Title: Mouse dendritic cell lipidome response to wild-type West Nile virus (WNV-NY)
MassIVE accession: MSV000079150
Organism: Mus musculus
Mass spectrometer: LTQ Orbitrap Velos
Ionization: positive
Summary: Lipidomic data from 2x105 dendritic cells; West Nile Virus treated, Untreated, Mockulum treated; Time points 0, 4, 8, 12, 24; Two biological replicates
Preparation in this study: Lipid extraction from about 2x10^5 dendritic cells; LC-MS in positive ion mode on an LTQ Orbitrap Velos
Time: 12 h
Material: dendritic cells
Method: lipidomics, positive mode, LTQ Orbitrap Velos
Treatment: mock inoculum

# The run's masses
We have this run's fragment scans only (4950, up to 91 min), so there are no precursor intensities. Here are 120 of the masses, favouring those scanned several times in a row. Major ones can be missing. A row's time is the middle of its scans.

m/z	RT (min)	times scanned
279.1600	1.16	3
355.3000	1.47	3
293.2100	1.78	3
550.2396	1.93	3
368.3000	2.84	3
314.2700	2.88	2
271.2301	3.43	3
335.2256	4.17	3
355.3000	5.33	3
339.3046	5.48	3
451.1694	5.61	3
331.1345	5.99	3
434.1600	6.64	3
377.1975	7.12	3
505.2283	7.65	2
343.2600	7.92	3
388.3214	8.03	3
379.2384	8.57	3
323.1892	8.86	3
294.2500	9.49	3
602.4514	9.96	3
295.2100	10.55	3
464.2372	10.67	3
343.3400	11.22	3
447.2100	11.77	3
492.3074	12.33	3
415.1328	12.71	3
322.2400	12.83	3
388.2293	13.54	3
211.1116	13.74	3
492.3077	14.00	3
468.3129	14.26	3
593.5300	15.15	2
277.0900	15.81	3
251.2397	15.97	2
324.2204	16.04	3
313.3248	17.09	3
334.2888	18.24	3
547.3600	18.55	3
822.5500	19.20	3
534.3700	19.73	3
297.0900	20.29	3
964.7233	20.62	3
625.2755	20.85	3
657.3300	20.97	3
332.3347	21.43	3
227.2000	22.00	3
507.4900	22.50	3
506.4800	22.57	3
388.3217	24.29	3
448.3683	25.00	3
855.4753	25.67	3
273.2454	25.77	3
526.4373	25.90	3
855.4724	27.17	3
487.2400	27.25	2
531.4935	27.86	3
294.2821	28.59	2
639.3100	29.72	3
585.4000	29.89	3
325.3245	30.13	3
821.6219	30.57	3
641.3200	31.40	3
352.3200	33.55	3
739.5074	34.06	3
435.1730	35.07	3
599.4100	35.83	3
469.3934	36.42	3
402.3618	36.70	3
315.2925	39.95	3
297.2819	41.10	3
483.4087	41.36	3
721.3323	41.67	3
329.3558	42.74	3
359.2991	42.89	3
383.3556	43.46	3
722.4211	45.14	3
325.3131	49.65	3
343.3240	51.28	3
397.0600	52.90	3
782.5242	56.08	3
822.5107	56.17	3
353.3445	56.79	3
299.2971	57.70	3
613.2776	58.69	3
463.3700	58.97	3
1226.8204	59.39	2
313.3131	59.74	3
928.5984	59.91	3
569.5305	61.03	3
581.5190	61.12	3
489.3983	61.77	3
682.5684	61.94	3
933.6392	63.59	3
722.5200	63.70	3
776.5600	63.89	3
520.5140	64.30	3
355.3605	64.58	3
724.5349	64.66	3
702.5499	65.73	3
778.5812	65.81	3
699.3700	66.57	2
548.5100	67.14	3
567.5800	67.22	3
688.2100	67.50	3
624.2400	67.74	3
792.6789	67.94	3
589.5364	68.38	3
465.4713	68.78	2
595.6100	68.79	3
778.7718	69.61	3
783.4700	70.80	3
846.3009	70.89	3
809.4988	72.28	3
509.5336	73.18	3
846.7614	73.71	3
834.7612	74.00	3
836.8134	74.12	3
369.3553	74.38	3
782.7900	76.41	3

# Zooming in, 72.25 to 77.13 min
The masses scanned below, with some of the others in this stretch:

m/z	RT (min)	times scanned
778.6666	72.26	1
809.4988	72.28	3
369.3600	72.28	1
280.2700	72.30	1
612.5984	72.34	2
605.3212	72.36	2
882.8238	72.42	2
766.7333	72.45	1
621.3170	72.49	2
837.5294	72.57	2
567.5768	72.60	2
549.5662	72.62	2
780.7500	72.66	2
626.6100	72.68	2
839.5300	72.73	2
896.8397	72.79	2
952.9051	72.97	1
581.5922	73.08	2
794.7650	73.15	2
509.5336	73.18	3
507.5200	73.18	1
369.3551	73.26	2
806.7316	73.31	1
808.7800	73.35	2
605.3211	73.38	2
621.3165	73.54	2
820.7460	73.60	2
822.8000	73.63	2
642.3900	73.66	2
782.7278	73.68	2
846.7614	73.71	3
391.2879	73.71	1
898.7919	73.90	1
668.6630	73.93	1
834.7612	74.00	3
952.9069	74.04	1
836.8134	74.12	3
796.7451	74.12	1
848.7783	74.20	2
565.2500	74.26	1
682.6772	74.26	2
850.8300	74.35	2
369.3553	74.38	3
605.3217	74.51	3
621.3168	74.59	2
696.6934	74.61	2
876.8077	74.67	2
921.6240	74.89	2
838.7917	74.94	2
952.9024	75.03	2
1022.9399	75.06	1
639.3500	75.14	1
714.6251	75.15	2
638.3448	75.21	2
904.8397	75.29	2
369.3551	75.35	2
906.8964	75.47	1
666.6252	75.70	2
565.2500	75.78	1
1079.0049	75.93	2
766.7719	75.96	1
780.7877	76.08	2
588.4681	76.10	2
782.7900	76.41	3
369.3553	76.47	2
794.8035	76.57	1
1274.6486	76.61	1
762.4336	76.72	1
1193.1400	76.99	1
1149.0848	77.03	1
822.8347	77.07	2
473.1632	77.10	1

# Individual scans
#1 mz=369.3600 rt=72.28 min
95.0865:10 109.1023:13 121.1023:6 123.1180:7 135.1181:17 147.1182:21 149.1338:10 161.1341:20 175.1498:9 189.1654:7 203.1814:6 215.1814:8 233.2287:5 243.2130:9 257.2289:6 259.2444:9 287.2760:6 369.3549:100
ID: By mass alone: 161.1341 C12H17+, 149.1338 C11H17+, 147.1182 C11H15+, 135.1181 C10H15+, 123.1180 C9H15+, 121.1023 C9H13+, 109.1023 C8H13+, 95.0865 C7H11+.

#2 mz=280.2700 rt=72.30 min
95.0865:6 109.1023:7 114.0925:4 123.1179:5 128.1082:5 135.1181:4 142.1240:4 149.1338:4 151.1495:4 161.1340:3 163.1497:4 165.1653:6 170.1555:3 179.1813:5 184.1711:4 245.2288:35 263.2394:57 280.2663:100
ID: No annotation.

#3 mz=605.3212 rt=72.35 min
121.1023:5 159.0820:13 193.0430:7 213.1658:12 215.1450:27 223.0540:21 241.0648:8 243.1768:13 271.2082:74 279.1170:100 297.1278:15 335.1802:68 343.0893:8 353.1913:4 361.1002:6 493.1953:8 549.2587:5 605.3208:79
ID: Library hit: Bis (2,4-di-tert-butylphenyl) pentaerythritol diphosphite; C33H50O6P2; [M+H]+; CC(C)(C)c1ccc(OP2OCC3(CO2)COP(Oc2ccc(C(C)(C)C)cc2C(C)(C)C)OC3)c(C(C)(C)C)c1. A positional isomer or stereoisomer could give the same spectrum.
Peaks: 605.3208: precursor | 335.1802: C19H28O3P+ | 279.1170: C15H20O3P+ | 271.2082: C19H27O+ | 243.1768: C17H23O+ | 223.0540: C11H12O3P+ | 215.1450: C15H19O+ | 213.1658: C16H21+ | 159.0820: C11H11O+

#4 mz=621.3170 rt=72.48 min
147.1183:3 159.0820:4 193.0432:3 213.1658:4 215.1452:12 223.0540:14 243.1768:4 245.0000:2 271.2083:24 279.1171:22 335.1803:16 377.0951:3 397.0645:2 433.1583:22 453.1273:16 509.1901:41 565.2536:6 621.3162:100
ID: C33H51O7P2+; most likely C33H50O7P2 as [M+H]+. No structure assigned. Class: Benzene and substituted derivatives.
Peaks: 621.3162: precursor | 565.2536: C29H43O7P2+ loss of C4H8 | 509.1901: C25H35O7P2+ | 453.1273: C21H27O7P2+ | 433.1583: C19H31O7P2+ | 397.0645: C17H19O7P2+ | 377.0951: C15H23O7P2+ | 335.1803: C19H28O3P+ | 279.1171: C15H20O3P+ | 271.2083: C19H27O+ | 245.0000: C5H11O7P2+ | 243.1768: C17H23O+ | 223.0540: C11H12O3P+ | 215.1452: C15H19O+ | 213.1658: C16H21+ | 159.0820: C11H11O+ | 147.1183: C11H15+

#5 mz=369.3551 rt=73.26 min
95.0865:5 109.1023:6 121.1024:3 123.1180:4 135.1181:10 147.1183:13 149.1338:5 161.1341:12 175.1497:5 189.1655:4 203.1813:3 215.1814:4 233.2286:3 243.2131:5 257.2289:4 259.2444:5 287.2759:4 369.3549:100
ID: Composition C27H45+; not identified further. Class: Steroids and steroid derivatives.
Peaks: 369.3549: precursor | 287.2759: C21H35+ loss of C6H10 | 259.2444: C19H31+ | 257.2289: C19H29+ | 243.2131: C18H27+ | 233.2286: C17H29+ | 215.1814: C16H23+ | 203.1813: C15H23+ | 189.1655: C14H21+ | 175.1497: C13H19+ | 161.1341: C12H17+ | 149.1338: C11H17+ | 147.1183: C11H15+ | 135.1181: C10H15+ | 123.1180: C9H15+ | 121.1024: C9H13+ | 109.1023: C8H13+ | 95.0865: C7H11+

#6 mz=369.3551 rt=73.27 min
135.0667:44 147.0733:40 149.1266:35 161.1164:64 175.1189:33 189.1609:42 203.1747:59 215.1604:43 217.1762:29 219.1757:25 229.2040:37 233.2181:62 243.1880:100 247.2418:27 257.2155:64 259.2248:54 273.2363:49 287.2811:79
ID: Composition C27H45+; not identified further. This scan alone may not settle the call. Some main peaks are unassigned, so the spectrum may be mixed.

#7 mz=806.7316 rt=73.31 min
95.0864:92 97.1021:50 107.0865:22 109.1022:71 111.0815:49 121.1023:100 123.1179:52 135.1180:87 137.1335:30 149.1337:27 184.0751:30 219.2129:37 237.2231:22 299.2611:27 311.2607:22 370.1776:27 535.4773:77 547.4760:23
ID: Level 3: TG 47:2 | C50H92O6 | [M+NH4]+.
Peaks: 547.4760: C35H63O4+ | 535.4773: C34H63O4+ | 311.2607: C19H35O3+ | 299.2611: C18H35O3+ | 237.2231: C16H29O+ | 219.2129: C16H27+ | 149.1337: C11H17+ | 137.1335: C10H17+ | 135.1180: C10H15+ | 123.1179: C9H15+ | 121.1023: C9H13+ | 111.0815: C7H11O+ | 109.1022: C8H13+ | 107.0865: C8H11+ | 97.1021: C7H13+ | 95.0864: C7H11+

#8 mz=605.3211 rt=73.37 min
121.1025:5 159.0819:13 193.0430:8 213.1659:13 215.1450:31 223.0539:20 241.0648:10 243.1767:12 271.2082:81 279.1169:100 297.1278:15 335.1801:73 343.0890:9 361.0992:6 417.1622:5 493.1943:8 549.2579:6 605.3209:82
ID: Formula C33H50O6P2, ion [M+H]+. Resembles Bis (2,4-di-tert-butylphenyl) pentaerythritol diphosphite (CC(C)(C)c1ccc(OP2OCC3(CO2)COP(Oc2ccc(C(C)(C)C)cc2C(C)(C)C)OC3)c(C(C)(C)C)c1) but not peak for peak; possibly an isomer.
Peaks: 605.3209: precursor | 335.1801: C19H28O3P+ | 279.1169: C15H20O3P+ | 271.2082: C19H27O+ | 243.1767: C17H23O+ | 223.0539: C11H12O3P+ | 215.1450: C15H19O+ | 213.1659: C16H21+ | 159.0819: C11H11O+

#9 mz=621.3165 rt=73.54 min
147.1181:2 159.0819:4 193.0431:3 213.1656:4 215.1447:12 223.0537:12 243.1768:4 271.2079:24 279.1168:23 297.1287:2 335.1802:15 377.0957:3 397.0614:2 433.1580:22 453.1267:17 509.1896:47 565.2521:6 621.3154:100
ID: C33H51O7P2+; most likely C33H50O7P2 as [M+H]+. No structure assigned. Class: Benzene and substituted derivatives.
Peaks: 621.3154: precursor | 565.2521: C29H43O7P2+ loss of C4H8 | 509.1896: C25H35O7P2+ | 453.1267: C21H27O7P2+ | 433.1580: C19H31O7P2+ | 377.0957: C15H23O7P2+ | 335.1802: C19H28O3P+ | 279.1168: C15H20O3P+ | 271.2079: C19H27O+ | 243.1768: C17H23O+ | 223.0537: C11H12O3P+ | 215.1447: C15H19O+ | 213.1656: C16H21+ | 159.0819: C11H11O+ | 147.1181: C11H15+

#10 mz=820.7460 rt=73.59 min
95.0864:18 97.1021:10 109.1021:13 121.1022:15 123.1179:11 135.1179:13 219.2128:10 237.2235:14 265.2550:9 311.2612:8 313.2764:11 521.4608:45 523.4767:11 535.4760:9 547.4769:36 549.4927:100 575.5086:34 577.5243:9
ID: [M+NH4]+ of TG 48:2, C51H94O6 (rule-based lipid annotation). Sum composition; the individual chains are not resolved.
Peaks: 577.5243: C37H69O4+ | 575.5086: C37H67O4+ | 549.4927: C35H65O4+ | 547.4769: C35H63O4+ | 535.4760: C34H63O4+ | 523.4767: C33H63O4+ | 521.4608: C33H61O4+ | 313.2764: C19H37O3+ | 311.2612: C19H35O3+ | 265.2550: C18H33O+ | 237.2235: C16H29O+ | 219.2128: C16H27+ | 135.1179: C10H15+ | 123.1179: C9H15+ | 121.1022: C9H13+ | 109.1021: C8H13+ | 97.1021: C7H13+ | 95.0864: C7H11+

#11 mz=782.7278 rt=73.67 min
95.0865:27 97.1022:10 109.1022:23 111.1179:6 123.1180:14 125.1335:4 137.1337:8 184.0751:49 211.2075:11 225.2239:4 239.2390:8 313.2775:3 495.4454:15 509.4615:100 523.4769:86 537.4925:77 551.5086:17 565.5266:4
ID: Level 3: TG 45:0 | C48H92O6 | [M+NH4]+.
Peaks: 565.5266: C36H69O4+ | 551.5086: C35H67O4+ | 537.4925: C34H65O4+ | 523.4769: C33H63O4+ | 509.4615: C32H61O4+ | 495.4454: C31H59O4+ | 239.2390: C16H31O+ | 225.2239: C15H29O+ | 211.2075: C14H27O+ | 137.1337: C10H17+ | 123.1180: C9H15+ | 111.1179: C8H15+ | 109.1022: C8H13+ | 97.1022: C7H13+ | 95.0865: C7H11+

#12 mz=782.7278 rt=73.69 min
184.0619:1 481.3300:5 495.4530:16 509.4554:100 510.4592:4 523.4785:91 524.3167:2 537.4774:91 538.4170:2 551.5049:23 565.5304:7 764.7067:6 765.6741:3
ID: triacylglycerol; TG 45:0; C48H92O6; [M+NH4]+.
Peaks: 523.4785: C33H63O4+

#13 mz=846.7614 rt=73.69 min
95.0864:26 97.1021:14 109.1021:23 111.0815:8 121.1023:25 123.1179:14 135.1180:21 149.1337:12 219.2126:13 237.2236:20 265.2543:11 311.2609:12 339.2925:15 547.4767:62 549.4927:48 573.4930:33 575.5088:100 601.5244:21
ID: [M+NH4]+ of TG 50:3, C53H96O6 (rule-based lipid annotation). Sum composition; the individual chains are not resolved.
Peaks: 601.5244: C39H69O4+ | 575.5088: C37H67O4+ | 573.4930: C37H65O4+ | 549.4927: C35H65O4+ | 547.4767: C35H63O4+ | 339.2925: C21H39O3+ | 311.2609: C19H35O3+ | 265.2543: C18H33O+ | 237.2236: C16H29O+ | 219.2126: C16H27+ | 149.1337: C11H17+ | 135.1180: C10H15+ | 123.1179: C9H15+ | 121.1023: C9H13+ | 111.0815: C7H11O+ | 109.1021: C8H13+ | 97.1021: C7H13+ | 95.0864: C7H11+

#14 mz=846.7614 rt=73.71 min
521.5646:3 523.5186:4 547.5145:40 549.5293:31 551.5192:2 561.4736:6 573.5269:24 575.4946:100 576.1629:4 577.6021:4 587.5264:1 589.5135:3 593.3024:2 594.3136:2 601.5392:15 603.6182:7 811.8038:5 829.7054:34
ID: Best ion formula, uncertain: C53H100NO6+. Class: Glycerolipids.
Peaks: 575.4946: C36H65NO4+• | 549.5293: C36H69O3+ | 547.5145: C36H67O3+

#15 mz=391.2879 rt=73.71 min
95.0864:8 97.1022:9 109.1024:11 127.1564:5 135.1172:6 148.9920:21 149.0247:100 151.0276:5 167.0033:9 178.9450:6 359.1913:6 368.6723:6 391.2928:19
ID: C24H39O4+; most likely C24H38O4 as [M+H]+. No structure assigned.
Possible structures for C24H38O4 [M+H]+ (probability): Diisooctyl phthalate, CC(C)CCCCCOC(=O)c1ccccc1C(=O)OCCCCCC(C)C, p=0.06 | Dioctyl Phthalate, CCCCCCCCOC(=O)c1ccccc1C(=O)OCCCCCCCC, p=0.05 | Di-n-2-propylpentylphthalate, CCCC(CCC)COC(=O)c1ccccc1C(=O)OCC(CCC)CCC, p=0.05 | none of these, p=0.84
Peaks: 149.0247: C8H5O3+ | 135.1172: C10H15+ | 109.1024: C8H13+ | 97.1022: C7H13+ | 95.0864: C7H11+

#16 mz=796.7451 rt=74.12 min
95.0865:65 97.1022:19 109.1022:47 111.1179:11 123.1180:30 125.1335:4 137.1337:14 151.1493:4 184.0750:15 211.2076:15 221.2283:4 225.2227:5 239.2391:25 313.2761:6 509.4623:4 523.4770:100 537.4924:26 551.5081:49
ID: [M+NH4]+ of TG 46:0, C49H94O6 (rule-based lipid annotation). Sum composition; the individual chains are not resolved.
Peaks: 551.5081: C35H67O4+ | 537.4924: C34H65O4+ | 523.4770: C33H63O4+ | 509.4623: C32H61O4+ | 313.2761: C19H37O3+ | 239.2391: C16H31O+ | 225.2227: C15H29O+ | 211.2076: C14H27O+ | 151.1493: C11H19+ | 137.1337: C10H17+ | 123.1180: C9H15+ | 111.1179: C8H15+ | 109.1022: C8H13+ | 97.1022: C7H13+ | 95.0865: C7H11+

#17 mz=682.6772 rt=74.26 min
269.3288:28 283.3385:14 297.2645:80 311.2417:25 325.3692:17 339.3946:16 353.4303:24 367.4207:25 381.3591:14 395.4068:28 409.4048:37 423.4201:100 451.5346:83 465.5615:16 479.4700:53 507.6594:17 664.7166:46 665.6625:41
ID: Best ion formula, uncertain: C43H88NO4+.

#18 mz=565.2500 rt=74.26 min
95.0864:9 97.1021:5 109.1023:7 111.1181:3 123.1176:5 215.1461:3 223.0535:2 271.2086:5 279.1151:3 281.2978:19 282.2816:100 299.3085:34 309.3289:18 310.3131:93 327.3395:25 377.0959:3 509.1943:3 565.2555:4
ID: By mass alone: 109.1023 C8H13+, 95.0864 C7H11+.

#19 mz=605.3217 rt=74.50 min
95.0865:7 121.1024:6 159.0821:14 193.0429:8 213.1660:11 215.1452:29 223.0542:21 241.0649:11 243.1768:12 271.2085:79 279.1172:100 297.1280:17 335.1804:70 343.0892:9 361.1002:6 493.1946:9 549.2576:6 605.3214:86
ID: Bis (2,4-di-tert-butylphenyl) pentaerythritol diphosphite, CC(C)(C)c1ccc(OP2OCC3(CO2)COP(Oc2ccc(C(C)(C)C)cc2C(C)(C)C)OC3)c(C(C)(C)C)c1 or a close isomer (C33H50O6P2, [M+H]+). Class: Benzene and substituted derivatives.
Possible structures for C33H50O6P2 [M+H]+ (probability): Bis (2,4-di-tert-butylphenyl) pentaerythritol diphosphite, CC(C)(C)c1ccc(OP2OCC3(CO2)COP(Oc2ccc(C(C)(C)C)cc2C(C)(C)C)OC3)c(C(C)(C)C)c1, p=0.38 | none of these, p=0.62
Peaks: 605.3214: precursor | 549.2576: C29H43O6P2+ loss of C4H8 | 493.1946: C25H35O6P2+ | 361.1002: C15H23O6P2+ | 343.0892: C15H21O5P2+ | 335.1804: C19H28O3P+ | 279.1172: C15H20O3P+ | 271.2085: C19H27O+ | 243.1768: C17H23O+ | 223.0542: C11H12O3P+ | 215.1452: C15H19O+ | 213.1660: C16H21+ | 159.0821: C11H11O+ | 121.1024: C9H13+ | 95.0865: C7H11+

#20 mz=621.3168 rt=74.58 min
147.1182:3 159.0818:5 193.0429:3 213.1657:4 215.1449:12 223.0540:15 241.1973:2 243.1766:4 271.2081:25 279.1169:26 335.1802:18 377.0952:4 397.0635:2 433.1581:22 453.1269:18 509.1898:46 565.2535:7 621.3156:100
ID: C33H51O7P2+; most likely C33H50O7P2 as [M+H]+. No structure assigned.
Peaks: 621.3156: precursor | 565.2535: C29H43O7P2+ loss of C4H8 | 509.1898: C25H35O7P2+ | 453.1269: C21H27O7P2+ | 433.1581: C19H31O7P2+ | 397.0635: C17H19O7P2+ | 377.0952: C15H23O7P2+ | 335.1802: C19H28O3P+ | 279.1169: C15H20O3P+ | 271.2081: C19H27O+ | 243.1766: C17H23O+ | 241.1973: C18H25+ | 223.0540: C11H12O3P+ | 215.1449: C15H19O+ | 213.1657: C16H21+ | 159.0818: C11H11O+ | 147.1182: C11H15+

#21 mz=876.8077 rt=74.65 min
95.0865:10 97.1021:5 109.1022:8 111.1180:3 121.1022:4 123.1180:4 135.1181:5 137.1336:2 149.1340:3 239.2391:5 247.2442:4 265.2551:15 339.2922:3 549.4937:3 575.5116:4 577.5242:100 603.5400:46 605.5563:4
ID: Level 3: TG 52:2 | C55H102O6 | [M+NH4]+. Sum composition; the individual chains are not resolved.
Peaks: 605.5563: C39H73O4+ | 603.5400: C39H71O4+ | 577.5242: C37H69O4+ | 265.2551: C18H33O+ | 247.2442: C18H31+ | 239.2391: C16H31O+ | 135.1181: C10H15+ | 123.1180: C9H15+ | 121.1022: C9H13+ | 109.1022: C8H13+ | 97.1021: C7H13+ | 95.0865: C7H11+

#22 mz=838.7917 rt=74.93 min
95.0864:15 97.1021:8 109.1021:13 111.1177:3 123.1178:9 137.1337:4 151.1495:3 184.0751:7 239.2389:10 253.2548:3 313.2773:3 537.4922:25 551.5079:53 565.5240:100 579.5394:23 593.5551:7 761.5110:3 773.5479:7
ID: Level 3: TG 49:0 | C52H100O6 | [M+NH4]+.
Peaks: 593.5551: C38H73O4+ | 579.5394: C37H71O4+ | 565.5240: C36H69O4+ | 551.5079: C35H67O4+ | 537.4922: C34H65O4+ | 239.2389: C16H31O+ | 123.1178: C9H15+ | 109.1021: C8H13+ | 97.1021: C7H13+ | 95.0864: C7H11+

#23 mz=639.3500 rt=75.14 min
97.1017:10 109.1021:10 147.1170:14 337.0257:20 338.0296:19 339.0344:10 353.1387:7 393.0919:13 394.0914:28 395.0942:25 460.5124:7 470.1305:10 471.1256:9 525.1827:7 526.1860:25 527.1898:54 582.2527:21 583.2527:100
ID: By mass alone: 109.1021 C8H13+, 97.1017 C7H13+.

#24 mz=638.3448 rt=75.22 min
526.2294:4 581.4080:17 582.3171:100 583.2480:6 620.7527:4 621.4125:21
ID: Tentative formulas, best first: C29H52NO14+, score 0.26.

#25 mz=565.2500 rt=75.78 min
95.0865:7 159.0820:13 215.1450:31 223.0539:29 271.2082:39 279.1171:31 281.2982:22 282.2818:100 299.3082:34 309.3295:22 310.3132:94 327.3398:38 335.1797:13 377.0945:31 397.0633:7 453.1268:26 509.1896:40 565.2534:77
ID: By mass alone: 95.0865 C7H11+.

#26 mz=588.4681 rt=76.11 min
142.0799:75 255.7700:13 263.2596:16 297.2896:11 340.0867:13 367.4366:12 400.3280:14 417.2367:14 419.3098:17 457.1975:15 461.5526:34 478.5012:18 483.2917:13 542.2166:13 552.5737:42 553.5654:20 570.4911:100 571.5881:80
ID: Unassigned.

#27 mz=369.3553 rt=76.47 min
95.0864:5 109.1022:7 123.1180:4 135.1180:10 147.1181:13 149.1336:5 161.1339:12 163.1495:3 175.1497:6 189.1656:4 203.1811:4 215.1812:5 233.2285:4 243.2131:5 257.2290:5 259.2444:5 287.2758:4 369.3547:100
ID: Composition C27H45+; not identified further. Class: Steroids and steroid derivatives.
Peaks: 369.3547: precursor | 287.2758: C21H35+ loss of C6H10 | 259.2444: C19H31+ | 257.2290: C19H29+ | 243.2131: C18H27+ | 233.2285: C17H29+ | 215.1812: C16H23+ | 203.1811: C15H23+ | 189.1656: C14H21+ | 175.1497: C13H19+ | 163.1495: C12H19+ | 161.1339: C12H17+ | 149.1336: C11H17+ | 147.1181: C11H15+ | 135.1180: C10H15+ | 123.1180: C9H15+ | 109.1022: C8H13+ | 95.0864: C7H11+

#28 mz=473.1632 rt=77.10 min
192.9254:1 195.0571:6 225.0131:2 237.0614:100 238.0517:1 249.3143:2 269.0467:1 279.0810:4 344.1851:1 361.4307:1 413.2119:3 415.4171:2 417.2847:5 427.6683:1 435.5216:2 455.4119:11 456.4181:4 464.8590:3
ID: Unassigned.

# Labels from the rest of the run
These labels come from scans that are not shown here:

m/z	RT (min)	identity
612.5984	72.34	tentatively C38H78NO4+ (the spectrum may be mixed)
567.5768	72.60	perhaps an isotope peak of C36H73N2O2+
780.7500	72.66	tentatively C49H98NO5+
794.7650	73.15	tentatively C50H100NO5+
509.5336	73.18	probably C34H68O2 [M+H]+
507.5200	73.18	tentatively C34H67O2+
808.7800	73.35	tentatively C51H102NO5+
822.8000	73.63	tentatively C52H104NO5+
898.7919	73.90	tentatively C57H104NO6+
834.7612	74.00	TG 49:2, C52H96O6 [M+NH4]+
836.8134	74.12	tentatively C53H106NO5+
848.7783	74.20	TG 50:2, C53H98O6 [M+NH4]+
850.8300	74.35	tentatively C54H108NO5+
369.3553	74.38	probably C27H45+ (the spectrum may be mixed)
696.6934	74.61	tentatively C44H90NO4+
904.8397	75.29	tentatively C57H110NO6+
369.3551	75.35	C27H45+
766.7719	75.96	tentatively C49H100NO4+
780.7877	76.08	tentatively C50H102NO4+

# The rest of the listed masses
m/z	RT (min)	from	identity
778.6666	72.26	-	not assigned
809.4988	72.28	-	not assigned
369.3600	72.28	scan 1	not assigned
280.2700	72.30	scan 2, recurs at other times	not assigned (perhaps background, or a peak's tail)
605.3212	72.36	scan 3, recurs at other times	putatively Bis (2,4-di-tert-butylphenyl) pentaerythritol diphosphite, C33H50O6P2 [M+H]+, usually a lab contaminant (perhaps background, or a peak's tail)
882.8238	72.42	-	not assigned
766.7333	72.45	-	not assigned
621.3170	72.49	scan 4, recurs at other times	probably C33H50O7P2 [M+H]+ (perhaps background, or a peak's tail)
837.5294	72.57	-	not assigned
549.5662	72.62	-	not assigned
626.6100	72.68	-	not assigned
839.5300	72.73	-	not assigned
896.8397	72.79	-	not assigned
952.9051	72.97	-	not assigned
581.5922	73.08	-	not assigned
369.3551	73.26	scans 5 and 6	C27H45+
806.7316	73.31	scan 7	TG 47:2, C50H92O6 [M+NH4]+
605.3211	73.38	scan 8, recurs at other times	tentatively Bis (2,4-di-tert-butylphenyl) pentaerythritol diphosphite or an isomer, C33H50O6P2 [M+H]+, usually a lab contaminant (perhaps background, or a peak's tail)
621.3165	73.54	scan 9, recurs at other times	probably C33H50O7P2 [M+H]+ (perhaps background, or a peak's tail)
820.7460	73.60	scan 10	TG 48:2, C51H94O6 [M+NH4]+
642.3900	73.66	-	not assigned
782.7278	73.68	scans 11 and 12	TG 45:0, C48H92O6 [M+NH4]+
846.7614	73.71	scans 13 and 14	TG 50:3, C53H96O6 [M+NH4]+
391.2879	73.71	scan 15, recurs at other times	probably C24H38O4 [M+H]+ (perhaps background, or a peak's tail)
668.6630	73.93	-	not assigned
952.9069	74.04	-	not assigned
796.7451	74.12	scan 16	TG 46:0, C49H94O6 [M+NH4]+
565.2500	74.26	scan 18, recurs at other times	not assigned (perhaps background, or a peak's tail)
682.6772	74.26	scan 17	tentatively C43H88NO4+
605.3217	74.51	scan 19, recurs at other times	Bis (2,4-di-tert-butylphenyl) pentaerythritol diphosphite or an isomer, C33H50O6P2 [M+H]+, usually a lab contaminant (perhaps background, or a peak's tail)
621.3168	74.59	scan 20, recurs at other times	probably C33H50O7P2 [M+H]+ (perhaps background, or a peak's tail)
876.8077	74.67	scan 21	TG 52:2, C55H102O6 [M+NH4]+
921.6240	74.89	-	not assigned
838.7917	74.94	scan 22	TG 49:0, C52H100O6 [M+NH4]+
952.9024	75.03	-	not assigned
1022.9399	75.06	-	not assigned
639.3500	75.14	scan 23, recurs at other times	not assigned (perhaps background, or a peak's tail)
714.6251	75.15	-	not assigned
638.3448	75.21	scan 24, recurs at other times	not assigned (perhaps background, or a peak's tail)
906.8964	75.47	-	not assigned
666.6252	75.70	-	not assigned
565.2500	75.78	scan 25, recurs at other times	not assigned (perhaps background, or a peak's tail)
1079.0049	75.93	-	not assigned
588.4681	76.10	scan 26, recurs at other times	not assigned (perhaps background, or a peak's tail)
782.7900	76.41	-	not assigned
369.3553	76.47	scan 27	C27H45+
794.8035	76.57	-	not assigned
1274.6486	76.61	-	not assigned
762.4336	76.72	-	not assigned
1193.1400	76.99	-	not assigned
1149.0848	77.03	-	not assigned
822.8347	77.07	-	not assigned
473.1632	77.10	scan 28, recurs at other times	not assigned (perhaps background, or a peak's tail)